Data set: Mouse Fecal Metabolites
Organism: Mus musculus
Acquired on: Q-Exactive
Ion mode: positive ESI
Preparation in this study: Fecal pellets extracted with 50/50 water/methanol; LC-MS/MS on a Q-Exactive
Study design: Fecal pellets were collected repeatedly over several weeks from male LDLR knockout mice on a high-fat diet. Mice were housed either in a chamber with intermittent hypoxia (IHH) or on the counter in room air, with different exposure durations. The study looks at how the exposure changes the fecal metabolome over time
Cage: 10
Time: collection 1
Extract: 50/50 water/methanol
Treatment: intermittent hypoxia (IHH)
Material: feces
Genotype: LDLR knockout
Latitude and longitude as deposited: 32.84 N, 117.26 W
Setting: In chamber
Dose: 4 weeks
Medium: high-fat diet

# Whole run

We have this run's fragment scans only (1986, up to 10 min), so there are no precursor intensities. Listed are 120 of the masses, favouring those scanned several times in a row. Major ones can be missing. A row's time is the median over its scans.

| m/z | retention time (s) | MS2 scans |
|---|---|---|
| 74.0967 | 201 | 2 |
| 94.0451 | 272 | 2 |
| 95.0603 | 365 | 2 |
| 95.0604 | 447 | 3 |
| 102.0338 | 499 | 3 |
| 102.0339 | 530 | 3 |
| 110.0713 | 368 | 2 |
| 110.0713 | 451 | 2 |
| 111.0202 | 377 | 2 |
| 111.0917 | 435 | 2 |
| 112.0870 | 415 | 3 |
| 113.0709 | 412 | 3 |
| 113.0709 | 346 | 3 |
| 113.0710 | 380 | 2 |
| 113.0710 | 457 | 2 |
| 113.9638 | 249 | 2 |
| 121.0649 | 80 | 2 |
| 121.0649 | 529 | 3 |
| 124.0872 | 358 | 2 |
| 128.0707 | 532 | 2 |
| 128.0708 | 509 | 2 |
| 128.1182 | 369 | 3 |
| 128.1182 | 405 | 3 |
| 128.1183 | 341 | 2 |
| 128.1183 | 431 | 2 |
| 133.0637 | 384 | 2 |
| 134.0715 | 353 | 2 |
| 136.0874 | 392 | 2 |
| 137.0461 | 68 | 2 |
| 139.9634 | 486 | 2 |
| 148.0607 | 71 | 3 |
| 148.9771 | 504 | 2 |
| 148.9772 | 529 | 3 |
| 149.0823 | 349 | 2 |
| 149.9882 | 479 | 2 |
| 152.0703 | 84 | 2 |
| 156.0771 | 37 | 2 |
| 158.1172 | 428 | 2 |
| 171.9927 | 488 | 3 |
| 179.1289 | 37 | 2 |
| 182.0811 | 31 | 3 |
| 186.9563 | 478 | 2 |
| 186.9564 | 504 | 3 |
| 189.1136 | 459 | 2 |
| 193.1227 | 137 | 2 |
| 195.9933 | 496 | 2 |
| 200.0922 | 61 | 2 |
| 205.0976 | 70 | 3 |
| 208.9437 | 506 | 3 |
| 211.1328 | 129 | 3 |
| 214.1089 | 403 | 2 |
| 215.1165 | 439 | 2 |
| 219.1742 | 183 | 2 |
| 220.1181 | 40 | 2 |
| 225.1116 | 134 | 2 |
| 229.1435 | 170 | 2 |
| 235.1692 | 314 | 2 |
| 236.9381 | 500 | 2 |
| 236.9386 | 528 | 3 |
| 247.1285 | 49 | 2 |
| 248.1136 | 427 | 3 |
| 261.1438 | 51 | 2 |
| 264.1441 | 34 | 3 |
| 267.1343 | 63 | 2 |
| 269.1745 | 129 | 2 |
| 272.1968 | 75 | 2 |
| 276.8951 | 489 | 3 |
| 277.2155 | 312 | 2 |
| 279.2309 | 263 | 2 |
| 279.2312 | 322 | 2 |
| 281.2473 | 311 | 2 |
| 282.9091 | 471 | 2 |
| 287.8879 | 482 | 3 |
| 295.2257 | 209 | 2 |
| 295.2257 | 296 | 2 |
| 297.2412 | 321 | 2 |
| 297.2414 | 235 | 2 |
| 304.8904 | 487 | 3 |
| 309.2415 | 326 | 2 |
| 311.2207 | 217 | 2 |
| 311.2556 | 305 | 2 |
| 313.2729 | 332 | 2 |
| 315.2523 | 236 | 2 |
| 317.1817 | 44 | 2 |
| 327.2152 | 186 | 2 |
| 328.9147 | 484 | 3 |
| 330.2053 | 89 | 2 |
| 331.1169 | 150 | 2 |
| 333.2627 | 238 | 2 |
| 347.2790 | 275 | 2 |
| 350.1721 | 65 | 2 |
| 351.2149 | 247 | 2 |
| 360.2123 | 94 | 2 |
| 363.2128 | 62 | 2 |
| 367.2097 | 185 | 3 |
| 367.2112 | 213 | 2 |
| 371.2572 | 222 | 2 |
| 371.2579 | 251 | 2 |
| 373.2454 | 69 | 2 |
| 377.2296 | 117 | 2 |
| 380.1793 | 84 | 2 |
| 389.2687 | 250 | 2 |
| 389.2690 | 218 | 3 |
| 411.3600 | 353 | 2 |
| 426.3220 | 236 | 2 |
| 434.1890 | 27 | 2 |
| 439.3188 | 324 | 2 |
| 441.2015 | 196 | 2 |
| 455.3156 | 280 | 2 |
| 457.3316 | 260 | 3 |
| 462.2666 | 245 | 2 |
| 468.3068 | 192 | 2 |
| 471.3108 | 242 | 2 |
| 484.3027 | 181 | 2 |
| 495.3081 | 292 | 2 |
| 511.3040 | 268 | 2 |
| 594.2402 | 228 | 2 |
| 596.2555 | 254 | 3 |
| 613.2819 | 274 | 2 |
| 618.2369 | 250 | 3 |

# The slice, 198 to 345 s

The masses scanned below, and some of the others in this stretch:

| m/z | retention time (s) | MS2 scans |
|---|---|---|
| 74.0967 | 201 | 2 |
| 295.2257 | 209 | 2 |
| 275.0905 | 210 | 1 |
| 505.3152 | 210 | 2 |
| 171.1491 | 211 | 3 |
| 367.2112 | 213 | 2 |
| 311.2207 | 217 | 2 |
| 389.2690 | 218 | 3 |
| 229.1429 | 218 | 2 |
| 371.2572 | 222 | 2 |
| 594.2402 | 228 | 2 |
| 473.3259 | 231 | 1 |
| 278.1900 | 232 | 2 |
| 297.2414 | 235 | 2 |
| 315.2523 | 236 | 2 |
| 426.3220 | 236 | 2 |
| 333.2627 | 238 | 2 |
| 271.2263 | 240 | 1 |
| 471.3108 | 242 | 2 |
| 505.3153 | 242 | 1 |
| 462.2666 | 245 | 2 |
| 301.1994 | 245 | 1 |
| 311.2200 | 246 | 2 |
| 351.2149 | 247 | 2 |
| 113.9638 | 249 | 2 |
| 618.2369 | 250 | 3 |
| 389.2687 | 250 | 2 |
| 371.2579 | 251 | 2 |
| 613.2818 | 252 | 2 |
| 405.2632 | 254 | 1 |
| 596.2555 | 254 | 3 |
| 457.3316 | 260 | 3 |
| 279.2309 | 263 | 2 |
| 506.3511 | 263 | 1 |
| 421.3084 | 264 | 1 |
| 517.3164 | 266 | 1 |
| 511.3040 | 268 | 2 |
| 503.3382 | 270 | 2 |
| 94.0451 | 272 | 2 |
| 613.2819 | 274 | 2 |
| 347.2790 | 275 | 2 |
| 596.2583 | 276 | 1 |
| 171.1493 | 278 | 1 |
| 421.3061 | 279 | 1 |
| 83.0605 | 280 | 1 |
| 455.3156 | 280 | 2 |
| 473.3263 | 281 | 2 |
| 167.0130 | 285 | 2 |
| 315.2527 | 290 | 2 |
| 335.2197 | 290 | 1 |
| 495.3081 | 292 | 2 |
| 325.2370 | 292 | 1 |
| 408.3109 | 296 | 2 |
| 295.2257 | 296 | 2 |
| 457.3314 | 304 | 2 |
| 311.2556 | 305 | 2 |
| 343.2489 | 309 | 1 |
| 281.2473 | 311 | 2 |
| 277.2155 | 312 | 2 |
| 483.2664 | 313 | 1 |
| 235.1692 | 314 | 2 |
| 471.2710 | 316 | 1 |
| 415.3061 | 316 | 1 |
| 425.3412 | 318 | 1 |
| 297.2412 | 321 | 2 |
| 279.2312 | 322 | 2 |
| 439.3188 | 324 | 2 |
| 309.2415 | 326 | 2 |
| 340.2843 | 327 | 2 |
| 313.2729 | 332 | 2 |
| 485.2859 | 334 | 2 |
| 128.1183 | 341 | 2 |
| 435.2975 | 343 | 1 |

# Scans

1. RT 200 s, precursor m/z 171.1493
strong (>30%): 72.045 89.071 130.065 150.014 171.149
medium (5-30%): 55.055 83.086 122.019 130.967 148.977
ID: [M+H]+ of C9H18N2O; best candidate, uncertain: 3-Cyclohexyl-1,1-dimethylurea, CN(C)C(=O)NC1CCCCC1.
Candidates for C9H18N2O [M+H]+, with the chance of each: 3-Cyclohexyl-1,1-dimethylurea, CN(C)C(=O)NC1CCCCC1 (0.61); none of these (0.39)
Annotated peaks: 171.149: precursor; 89.071: C3H9N2O+ loss of C6H10; 83.086: C6H11+ loss of C3H8N2O; 72.045: C3H6NO+ loss of C6H13N; 55.055: C4H7+ loss of C5H12N2O

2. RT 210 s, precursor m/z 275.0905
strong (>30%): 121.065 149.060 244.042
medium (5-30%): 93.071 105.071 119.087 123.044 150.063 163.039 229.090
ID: C15H15O5+; most likely C15H14O5 as [M+H]+. No structure assigned.
Candidates for C15H14O5 [M+H]+, with the chance of each: 6'-Hydroxy-O-desmethylangolensin, CC(C(=O)c1c(O)cc(O)cc1O)c1ccc(O)cc1 (0.27); 3'-Hydroxy-O-desmethylangolensin, CC(C(=O)c1ccc(O)c(O)c1O)c1ccc(O)cc1 (0.17); 5'-Hydroxy-O-desmethylangolensin, CC(C(=O)c1cc(O)c(O)cc1O)c1ccc(O)cc1 (0.14); 2,5-dihydroxy-4-[1-(4-hydroxyphenyl)ethyl]benzoic acid, CC(c1ccc(O)cc1)c1cc(O)c(C(=O)O)cc1O (0.04); none of these (0.38)
Annotated peaks: 163.039: C9H7O3+ loss of C6H8O2; 149.060: C9H9O2+ loss of C6H6O3; 123.044: C7H7O2+ loss of C8H8O3; 121.065: C8H9O+ loss of C7H6O4; 105.071: C8H9+ loss of C7H6O5; 93.071: C7H9+ loss of C8H6O5

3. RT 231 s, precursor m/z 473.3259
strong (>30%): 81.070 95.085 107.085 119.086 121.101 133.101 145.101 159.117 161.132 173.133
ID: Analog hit: ilexgeninA | CC1CCC2(C(=O)O)CCC3(C)C(=CCC4C5(C)CCC(O)C(C)(C(=O)O)C5CCC43C)C2C1(C)O | [M+H]+ | delta -30.0106 | -CH2O. (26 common, 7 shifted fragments) So [M+H]+ of C29H44O5. The formula is firmer than the structure.
Annotated peaks: 173.133: C13H17+; 161.132: C12H17+; 159.117: C12H15+; 145.101: C11H13+; 133.101: C10H13+; 121.101: C9H13+; 119.086: C9H11+; 107.085: C8H11+; 95.085: C7H11+; 81.070: C6H9+

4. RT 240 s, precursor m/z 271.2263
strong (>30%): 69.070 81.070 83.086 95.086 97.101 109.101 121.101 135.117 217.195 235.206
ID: Level 3: related to the [M+H]+ ion of Nephrosteranic acid, CCCCCCCCCCCC1OC(=O)C(C)C1C(=O)O, with -CO (-27.9949 Da). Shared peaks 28, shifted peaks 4. Likely C16H30O3, observed as [M+H]+. The link is tentative.
Annotated peaks: 235.206: C16H27O+ loss of 2 H2O; 217.195: C16H25+ loss of 3 H2O; 135.117: C10H15+; 121.101: C9H13+; 109.101: C8H13+ loss of C8H18O3; 97.101: C7H13+ loss of C9H18O3; 95.086: C7H11+ loss of C9H20O3; 83.086: C6H11+ loss of C10H20O3; 81.070: C6H9+ loss of C10H22O3; 69.070: C5H9+

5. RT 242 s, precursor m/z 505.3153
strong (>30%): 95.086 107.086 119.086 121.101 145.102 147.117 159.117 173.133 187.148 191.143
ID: C29H45O7+; most likely C29H44O7 as [M+H]+. No structure assigned.
Annotated peaks: 191.143: C13H19O+; 187.148: C14H19+; 173.133: C13H17+; 159.117: C12H15+; 147.117: C11H15+; 145.102: C11H13+; 121.101: C9H13+; 119.086: C9H11+; 107.086: C8H11+; 95.086: C7H11+

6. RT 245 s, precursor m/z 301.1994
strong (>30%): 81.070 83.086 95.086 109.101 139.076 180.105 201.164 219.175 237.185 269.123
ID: C16H29O5+; most likely C16H28O5 as [M+H]+. No structure assigned.
Candidates for C16H28O5 [M+H]+, with the chance of each: O=C(O)CCCCCCCC(=O)CCCCCCC(=O)O (in silico) (0.11); none of these (0.89)
Annotated peaks: 237.185: C15H25O2+ loss of CH2O2 + H2O; 219.175: C15H23O+; 201.164: C15H21+; 139.076: C8H11O2+ loss of C8H18O3; 109.101: C8H13+ loss of C8H16O5; 95.086: C7H11+; 83.086: C6H11+; 81.070: C6H9+

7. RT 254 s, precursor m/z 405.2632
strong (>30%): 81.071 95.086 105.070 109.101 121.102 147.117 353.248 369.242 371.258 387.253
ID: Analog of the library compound (COC(=O)CCC(C)C1CCC2C3C(=O)C(O)C4CC(O)CCC4(C)C3CCC12C); mass difference -16.0313, -CH4. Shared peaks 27, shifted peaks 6. That gives C24H36O5 ([M+H]+). The formula is firmer than the structure.
Annotated peaks: 387.253: C24H35O4+ loss of H2O; 369.242: C24H33O3+ loss of 2 H2O; 147.117: C11H15+; 121.102: C9H13+; 109.101: C8H13+; 105.070: C8H9+; 95.086: C7H11+; 81.071: C6H9+

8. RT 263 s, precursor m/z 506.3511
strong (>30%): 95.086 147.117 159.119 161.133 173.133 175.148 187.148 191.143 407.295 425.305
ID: Small ions: 173.133 C13H17+, 161.133 C12H17+, 147.117 C11H15+, 95.086 C7H11+.

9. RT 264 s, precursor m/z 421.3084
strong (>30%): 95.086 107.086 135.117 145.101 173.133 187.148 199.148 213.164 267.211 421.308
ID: Ion formula C29H41O2+; adduct and structure open. This scan alone may not settle the call.
Annotated peaks: 421.308: precursor; 267.211: C20H27+ loss of C9H14O2; 213.164: C16H21+; 199.148: C15H19+; 187.148: C14H19+; 173.133: C13H17+; 145.101: C11H13+; 135.117: C10H15+; 107.086: C8H11+; 95.086: C7H11+

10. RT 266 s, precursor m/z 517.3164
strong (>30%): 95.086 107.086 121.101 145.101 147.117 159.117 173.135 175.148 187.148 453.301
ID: C30H45O7+; most likely C30H44O7 as [M+H]+. No structure assigned.
Annotated peaks: 453.301: C29H41O4+ loss of CH2O2 + H2O; 187.148: C14H19+; 175.148: C13H19+; 159.117: C12H15+; 147.117: C11H15+; 145.101: C11H13+; 121.101: C9H13+; 107.086: C8H11+; 95.086: C7H11+

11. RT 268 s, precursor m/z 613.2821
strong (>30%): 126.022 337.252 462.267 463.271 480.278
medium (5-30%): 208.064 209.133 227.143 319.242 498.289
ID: Tentatively 3-Sulfocholyltaurine, CC(CCC(=O)NCCS(=O)(=O)O)C1CCC2C3C(O)CC4CC(OS(=O)(=O)O)CCC4(C)C3CC(O)C12C or a related isomer (C26H45NO10S2, [M+NH4]+).
Candidates for C26H45NO10S2 [M+NH4]+, with the chance of each: 3-Sulfocholyltaurine, CC(CCC(=O)NCCS(=O)(=O)O)C1CCC2C3C(O)CC4CC(OS(=O)(=O)O)CCC4(C)C3CC(O)C12C (0.28); CC(CCC(=O)NCCS(=O)(=O)O)C1CCC2C3C(OS(=O)(=O)O)CC4CC(O)CCC4(C)C3CC(O)C12C (0.14); CC(CCC(=O)NCCS(=O)(=O)O)C1CCC2C3C(O)CC4CC(O)CCC4(C)C3CC(OS(=O)(=O)O)C12C (in silico) (0.03); none of these (0.55)
Annotated peaks: 498.289: C23H48NO6S2+ loss of C3HNO4; 227.143: C16H19O+; 208.064: C7H14NO4S+; 126.022: C2H8NO3S+

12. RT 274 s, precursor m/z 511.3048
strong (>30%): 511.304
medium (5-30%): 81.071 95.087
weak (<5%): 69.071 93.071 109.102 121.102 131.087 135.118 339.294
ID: Small ions: 121.102 C9H13+, 109.102 C8H13+, 95.087 C7H11+, 93.071 C7H9+, 81.071 C6H9+, 69.071 C5H9+.

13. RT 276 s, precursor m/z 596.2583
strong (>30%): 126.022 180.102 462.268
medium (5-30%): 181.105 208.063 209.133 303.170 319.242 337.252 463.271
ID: Elutes with scan 11, and the two masses fit one molecule, C26H45NO10S2, as [M+NH4]+ there and [M+H]+ here. Tentatively 3-Sulfocholyltaurine, CC(CCC(=O)NCCS(=O)(=O)O)C1CCC2C3C(O)CC4CC(OS(=O)(=O)O)CCC4(C)C3CC(O)C12C or a related isomer (C26H45NO10S2, [M+H]+).
Candidates for C26H45NO10S2 [M+H]+, with the chance of each: 3-Sulfocholyltaurine, CC(CCC(=O)NCCS(=O)(=O)O)C1CCC2C3C(O)CC4CC(OS(=O)(=O)O)CCC4(C)C3CC(O)C12C (0.17); CC(CCC(=O)NCCS(=O)(=O)O)C1CCC2C3C(OS(=O)(=O)O)CC4CC(O)CCC4(C)C3CC(O)C12C (0.09); CC(CCC(=O)NCCS(=O)(=O)O)C1CCC2C3C(OS(=O)(=O)O)C(O)C4CC(O)CCC4(C)C3CCC12C (0.05); none of these (0.69)
Annotated peaks: 337.252: C24H33O+; 319.242: C24H31+; 209.133: C16H17+; 208.063: C7H14NO4S+; 180.102: C10H14NO2+; 126.022: C2H8NO3S+

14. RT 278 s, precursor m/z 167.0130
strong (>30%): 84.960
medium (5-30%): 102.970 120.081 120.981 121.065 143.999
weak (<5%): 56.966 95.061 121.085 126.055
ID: Likely inorganic or metal-containing ion.

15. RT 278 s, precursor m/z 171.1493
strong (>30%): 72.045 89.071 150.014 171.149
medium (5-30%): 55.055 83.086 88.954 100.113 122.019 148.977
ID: [M+H]+ of C9H18N2O; best candidate, uncertain: 3-Cyclohexyl-1,1-dimethylurea, CN(C)C(=O)NC1CCCCC1.
Candidates for C9H18N2O [M+H]+, with the chance of each: 3-Cyclohexyl-1,1-dimethylurea, CN(C)C(=O)NC1CCCCC1 (0.62); none of these (0.38)
Annotated peaks: 171.149: precursor; 100.113: C6H14N+ loss of C3H5NO; 89.071: C3H9N2O+ loss of C6H10; 83.086: C6H11+ loss of C3H8N2O; 72.045: C3H6NO+ loss of C6H13N; 55.055: C4H7+ loss of C5H12N2O

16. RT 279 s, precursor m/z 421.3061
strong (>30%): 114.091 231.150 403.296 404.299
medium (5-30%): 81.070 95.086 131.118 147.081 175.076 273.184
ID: C24H41N2O4+; most likely C24H40N2O4 as [M+H]+. No structure assigned.
Annotated peaks: 403.296: C24H39N2O3+ loss of H2O; 273.184: C18H25O2+ loss of C6H16N2O2; 231.150: C14H19N2O+ loss of C10H22O3; 175.076: C11H11O2+; 147.081: C10H11O+; 131.118: C6H15N2O+; 114.091: C6H12NO+; 95.086: C7H11+; 81.070: C6H9+

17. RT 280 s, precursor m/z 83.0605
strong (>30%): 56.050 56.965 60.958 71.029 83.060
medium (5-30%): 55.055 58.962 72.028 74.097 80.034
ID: Ion formula C4H7N2+; adduct and structure open. This scan alone may not settle the call. Much of the strong signal is not assigned to this ion.

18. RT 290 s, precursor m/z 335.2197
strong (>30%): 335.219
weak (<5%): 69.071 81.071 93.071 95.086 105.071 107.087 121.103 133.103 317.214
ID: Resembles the [M+H-H2O]+ spectrum of FA 20:4;O (m/z 303.2319); the precursor differs by +O2. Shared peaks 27, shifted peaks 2. Ion formula C20H31O4+. Treat the relationship as a lead only.
Annotated peaks: 335.219: precursor; 107.087: C8H11+; 105.071: C8H9+; 95.086: C7H11+; 93.071: C7H9+; 81.071: C6H9+; 69.071: C5H9+

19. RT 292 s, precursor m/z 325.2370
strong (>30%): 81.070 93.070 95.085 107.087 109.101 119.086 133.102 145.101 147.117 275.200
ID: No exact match. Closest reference: FA 18:2;O3 ([M+H-H2O]+ 311.2217), shifted by +14.0157 (+CH2). 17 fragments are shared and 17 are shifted. That gives C19H33O4+. Suggests one more CH2 (methylated form or homolog). The scaffold is a hypothesis.
Annotated peaks: 275.200: C18H27O2+; 147.117: C11H15+ loss of C8H18O4; 145.101: C11H13+; 133.102: C10H13+ loss of C9H20O4; 119.086: C9H11+; 109.101: C8H13+; 107.087: C8H11+; 95.085: C7H11+; 93.070: C7H9+; 81.070: C6H9+

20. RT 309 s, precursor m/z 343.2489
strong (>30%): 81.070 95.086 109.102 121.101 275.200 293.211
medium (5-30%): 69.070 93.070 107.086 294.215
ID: C19H35O5+; most likely C19H34O5 as [M+H]+. No structure assigned.
Candidates for C19H34O5 [M+H]+, with the chance of each: 13-Hydroxy-9-methoxy-10-oxo-11-octadecenoic acid, CCCCCC(O)C=CC(=O)C(CCCCCCCC(=O)O)OC (0.09); none of these (0.91)
Annotated peaks: 293.211: C18H29O3+; 275.200: C18H27O2+; 121.101: C9H13+; 109.102: C8H13+; 107.086: C8H11+; 95.086: C7H11+; 93.070: C7H9+; 81.070: C6H9+; 69.070: C5H9+

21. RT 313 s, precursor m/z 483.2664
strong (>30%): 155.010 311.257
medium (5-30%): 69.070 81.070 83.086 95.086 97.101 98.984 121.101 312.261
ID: C22H44O9P+; most likely C22H43O9P as [M+H]+. No structure assigned.
Annotated peaks: 311.257: C19H35O3+ loss of C3H9O6P; 155.010: C3H8O5P+; 121.101: C9H13+; 98.984: H4O4P+; 97.101: C7H13+; 95.086: C7H11+; 83.086: C6H11+; 81.070: C6H9+; 69.070: C5H9+

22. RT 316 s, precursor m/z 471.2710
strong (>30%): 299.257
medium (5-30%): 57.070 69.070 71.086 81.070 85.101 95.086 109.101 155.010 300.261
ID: [M+H]+ of LPG 15:0, C21H43O9P.
Annotated peaks: 299.257: C18H35O3+ loss of C3H9O6P; 155.010: C3H8O5P+; 109.101: C8H13+; 95.086: C7H11+; 85.101: C6H13+; 81.070: C6H9+; 71.086: C5H11+; 69.070: C5H9+; 57.070: C4H9+

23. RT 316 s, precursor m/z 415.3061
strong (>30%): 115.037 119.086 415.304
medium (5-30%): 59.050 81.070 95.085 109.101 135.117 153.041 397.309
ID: Ion formula probably C23H43O6+. This ion alone may not settle the call.
Annotated peaks: 415.304: precursor; 153.041: C4H9O6+; 135.117: C10H15+; 119.086: C9H11+; 109.101: C8H13+; 95.085: C7H11+; 81.070: C6H9+; 59.050: C3H7O+

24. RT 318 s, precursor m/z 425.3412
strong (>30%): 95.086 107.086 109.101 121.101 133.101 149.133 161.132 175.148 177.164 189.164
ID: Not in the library, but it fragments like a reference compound (CC(=CCCC(C)C1CCC2(C)C3=CCC4C(C)(C)C(=O)CCC4(C)C3CCC12C)C(=O)O) offset by -30.0106 = -CH2O. 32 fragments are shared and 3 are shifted. Ion C29H45O2+, neutral C29H44O2. The link is tentative.
Annotated peaks: 189.164: C14H21+; 177.164: C13H21+; 175.148: C13H19+; 161.132: C12H17+; 149.133: C11H17+; 133.101: C10H13+; 121.101: C9H13+; 109.101: C8H13+; 107.086: C8H11+; 95.086: C7H11+

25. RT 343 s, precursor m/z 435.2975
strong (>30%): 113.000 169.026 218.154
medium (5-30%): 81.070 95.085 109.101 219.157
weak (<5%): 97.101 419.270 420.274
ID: The ion at 218.154 would be the monomer if this is a proton-bound dimer. Small ions: 109.101 C8H13+, 95.085 C7H11+, 81.070 C6H9+.

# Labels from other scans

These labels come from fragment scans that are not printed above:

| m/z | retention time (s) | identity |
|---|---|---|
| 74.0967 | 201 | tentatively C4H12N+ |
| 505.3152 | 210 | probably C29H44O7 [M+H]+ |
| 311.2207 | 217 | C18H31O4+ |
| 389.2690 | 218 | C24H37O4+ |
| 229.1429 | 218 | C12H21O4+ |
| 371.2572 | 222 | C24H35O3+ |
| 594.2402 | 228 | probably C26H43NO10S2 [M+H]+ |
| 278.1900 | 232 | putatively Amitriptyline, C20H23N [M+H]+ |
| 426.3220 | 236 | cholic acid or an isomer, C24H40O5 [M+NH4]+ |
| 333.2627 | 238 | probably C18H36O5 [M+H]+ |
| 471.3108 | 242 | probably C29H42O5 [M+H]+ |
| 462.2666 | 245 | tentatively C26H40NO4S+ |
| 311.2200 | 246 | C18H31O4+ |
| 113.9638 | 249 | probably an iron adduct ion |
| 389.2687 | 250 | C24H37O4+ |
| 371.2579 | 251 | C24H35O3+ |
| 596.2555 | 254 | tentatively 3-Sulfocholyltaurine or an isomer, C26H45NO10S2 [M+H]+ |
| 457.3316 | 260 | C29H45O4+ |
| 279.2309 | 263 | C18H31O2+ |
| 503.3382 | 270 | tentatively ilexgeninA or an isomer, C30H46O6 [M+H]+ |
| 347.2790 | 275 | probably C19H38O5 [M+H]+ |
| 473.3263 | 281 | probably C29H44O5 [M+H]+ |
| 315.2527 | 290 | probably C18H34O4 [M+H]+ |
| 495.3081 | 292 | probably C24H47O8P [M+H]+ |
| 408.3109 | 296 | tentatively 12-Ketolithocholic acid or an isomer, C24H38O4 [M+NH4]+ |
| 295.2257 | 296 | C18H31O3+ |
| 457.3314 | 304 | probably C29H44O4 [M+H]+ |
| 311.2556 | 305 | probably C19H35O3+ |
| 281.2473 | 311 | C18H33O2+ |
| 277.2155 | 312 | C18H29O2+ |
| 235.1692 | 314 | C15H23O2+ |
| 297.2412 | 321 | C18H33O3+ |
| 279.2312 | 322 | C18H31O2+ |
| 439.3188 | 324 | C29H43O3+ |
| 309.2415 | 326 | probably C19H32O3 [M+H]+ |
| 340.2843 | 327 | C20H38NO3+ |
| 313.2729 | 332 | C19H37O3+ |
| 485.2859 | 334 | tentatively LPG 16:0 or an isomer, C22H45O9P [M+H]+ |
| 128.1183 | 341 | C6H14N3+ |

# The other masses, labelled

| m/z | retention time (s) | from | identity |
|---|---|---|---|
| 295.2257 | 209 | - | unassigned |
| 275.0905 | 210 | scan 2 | probably C15H14O5 [M+H]+ |
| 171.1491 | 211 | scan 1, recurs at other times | tentatively 3-Cyclohexyl-1,1-dimethylurea, C9H18N2O [M+H]+ (perhaps background, or a peak's tail) |
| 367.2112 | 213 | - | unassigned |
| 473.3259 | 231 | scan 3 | probably C29H44O5 [M+H]+ |
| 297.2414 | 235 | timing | probably [M+H-2H2O]+ of the molecule that gives 333.2627 (C18H36O5) |
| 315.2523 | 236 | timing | probably [M+H-H2O]+ of the molecule that gives 333.2627 (C18H36O5) |
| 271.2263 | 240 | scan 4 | probably C16H30O3 [M+H]+ |
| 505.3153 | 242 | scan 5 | probably C29H44O7 [M+H]+ |
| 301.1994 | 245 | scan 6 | probably C16H28O5 [M+H]+ |
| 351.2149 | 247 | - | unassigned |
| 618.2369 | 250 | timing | probably [M+Na]+ of the molecule that gives 596.2555 (tentatively 3-Sulfocholyltaurine or an isomer) |
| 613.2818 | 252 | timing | probably [M+NH4]+ of the molecule that gives 596.2555 (tentatively 3-Sulfocholyltaurine or an isomer) |
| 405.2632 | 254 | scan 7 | probably C24H36O5 [M+H]+ |
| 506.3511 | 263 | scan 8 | unassigned |
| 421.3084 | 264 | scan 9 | probably C29H41O2+ |
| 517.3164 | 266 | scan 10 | probably C30H44O7 [M+H]+ |
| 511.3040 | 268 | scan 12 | unassigned |
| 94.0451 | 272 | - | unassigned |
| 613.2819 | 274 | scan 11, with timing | probably [M+NH4]+ of the molecule that gives 596.2583 (tentatively 3-Sulfocholyltaurine or an isomer) |
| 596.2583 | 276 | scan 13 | tentatively 3-Sulfocholyltaurine or an isomer, C26H45NO10S2 [M+H]+ |
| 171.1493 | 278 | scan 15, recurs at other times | tentatively 3-Cyclohexyl-1,1-dimethylurea, C9H18N2O [M+H]+ (perhaps background, or a peak's tail) |
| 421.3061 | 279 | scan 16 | probably C24H40N2O4 [M+H]+ |
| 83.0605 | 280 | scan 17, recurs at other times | probably C4H7N2+ (the spectrum may be mixed) (perhaps background, or a peak's tail) |
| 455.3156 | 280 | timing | probably [M+H-H2O]+ of the molecule that gives 473.3263 (C29H44O5) |
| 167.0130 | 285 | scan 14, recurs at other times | probably an inorganic or metal-containing ion (perhaps background, or a peak's tail) |
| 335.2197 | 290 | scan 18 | C20H31O4+ |
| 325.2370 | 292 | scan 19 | C19H33O4+ |
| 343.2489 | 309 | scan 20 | probably C19H34O5 [M+H]+ |
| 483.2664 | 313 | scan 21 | probably C22H43O9P [M+H]+ |
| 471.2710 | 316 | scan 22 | LPG 15:0, C21H43O9P [M+H]+ |
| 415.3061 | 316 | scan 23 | tentatively C23H43O6+ |
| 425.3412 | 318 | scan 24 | C29H45O2+ |
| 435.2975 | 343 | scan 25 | unassigned |

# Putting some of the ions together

- At 238 s, 3 masses probably come from one molecule, C18H36O5: 333.2627 [M+H]+, 315.2523 [M+H-H2O]+ and 297.2414 [M+H-2H2O]+.
- At 254 s, 3 masses probably come from one molecule, tentatively 3-Sulfocholyltaurine or an isomer (C26H45NO10S2): 596.2555 [M+H]+, 618.2369 [M+Na]+ and 613.2818 [M+NH4]+.
- At 276 s, 2 masses probably come from one molecule, tentatively 3-Sulfocholyltaurine or an isomer (C26H45NO10S2): 596.2583 [M+H]+ and 613.2819 [M+NH4]+.
- At 281 s, 2 masses probably come from one molecule, C29H44O5: 473.3263 [M+H]+ and 455.3156 [M+H-H2O]+.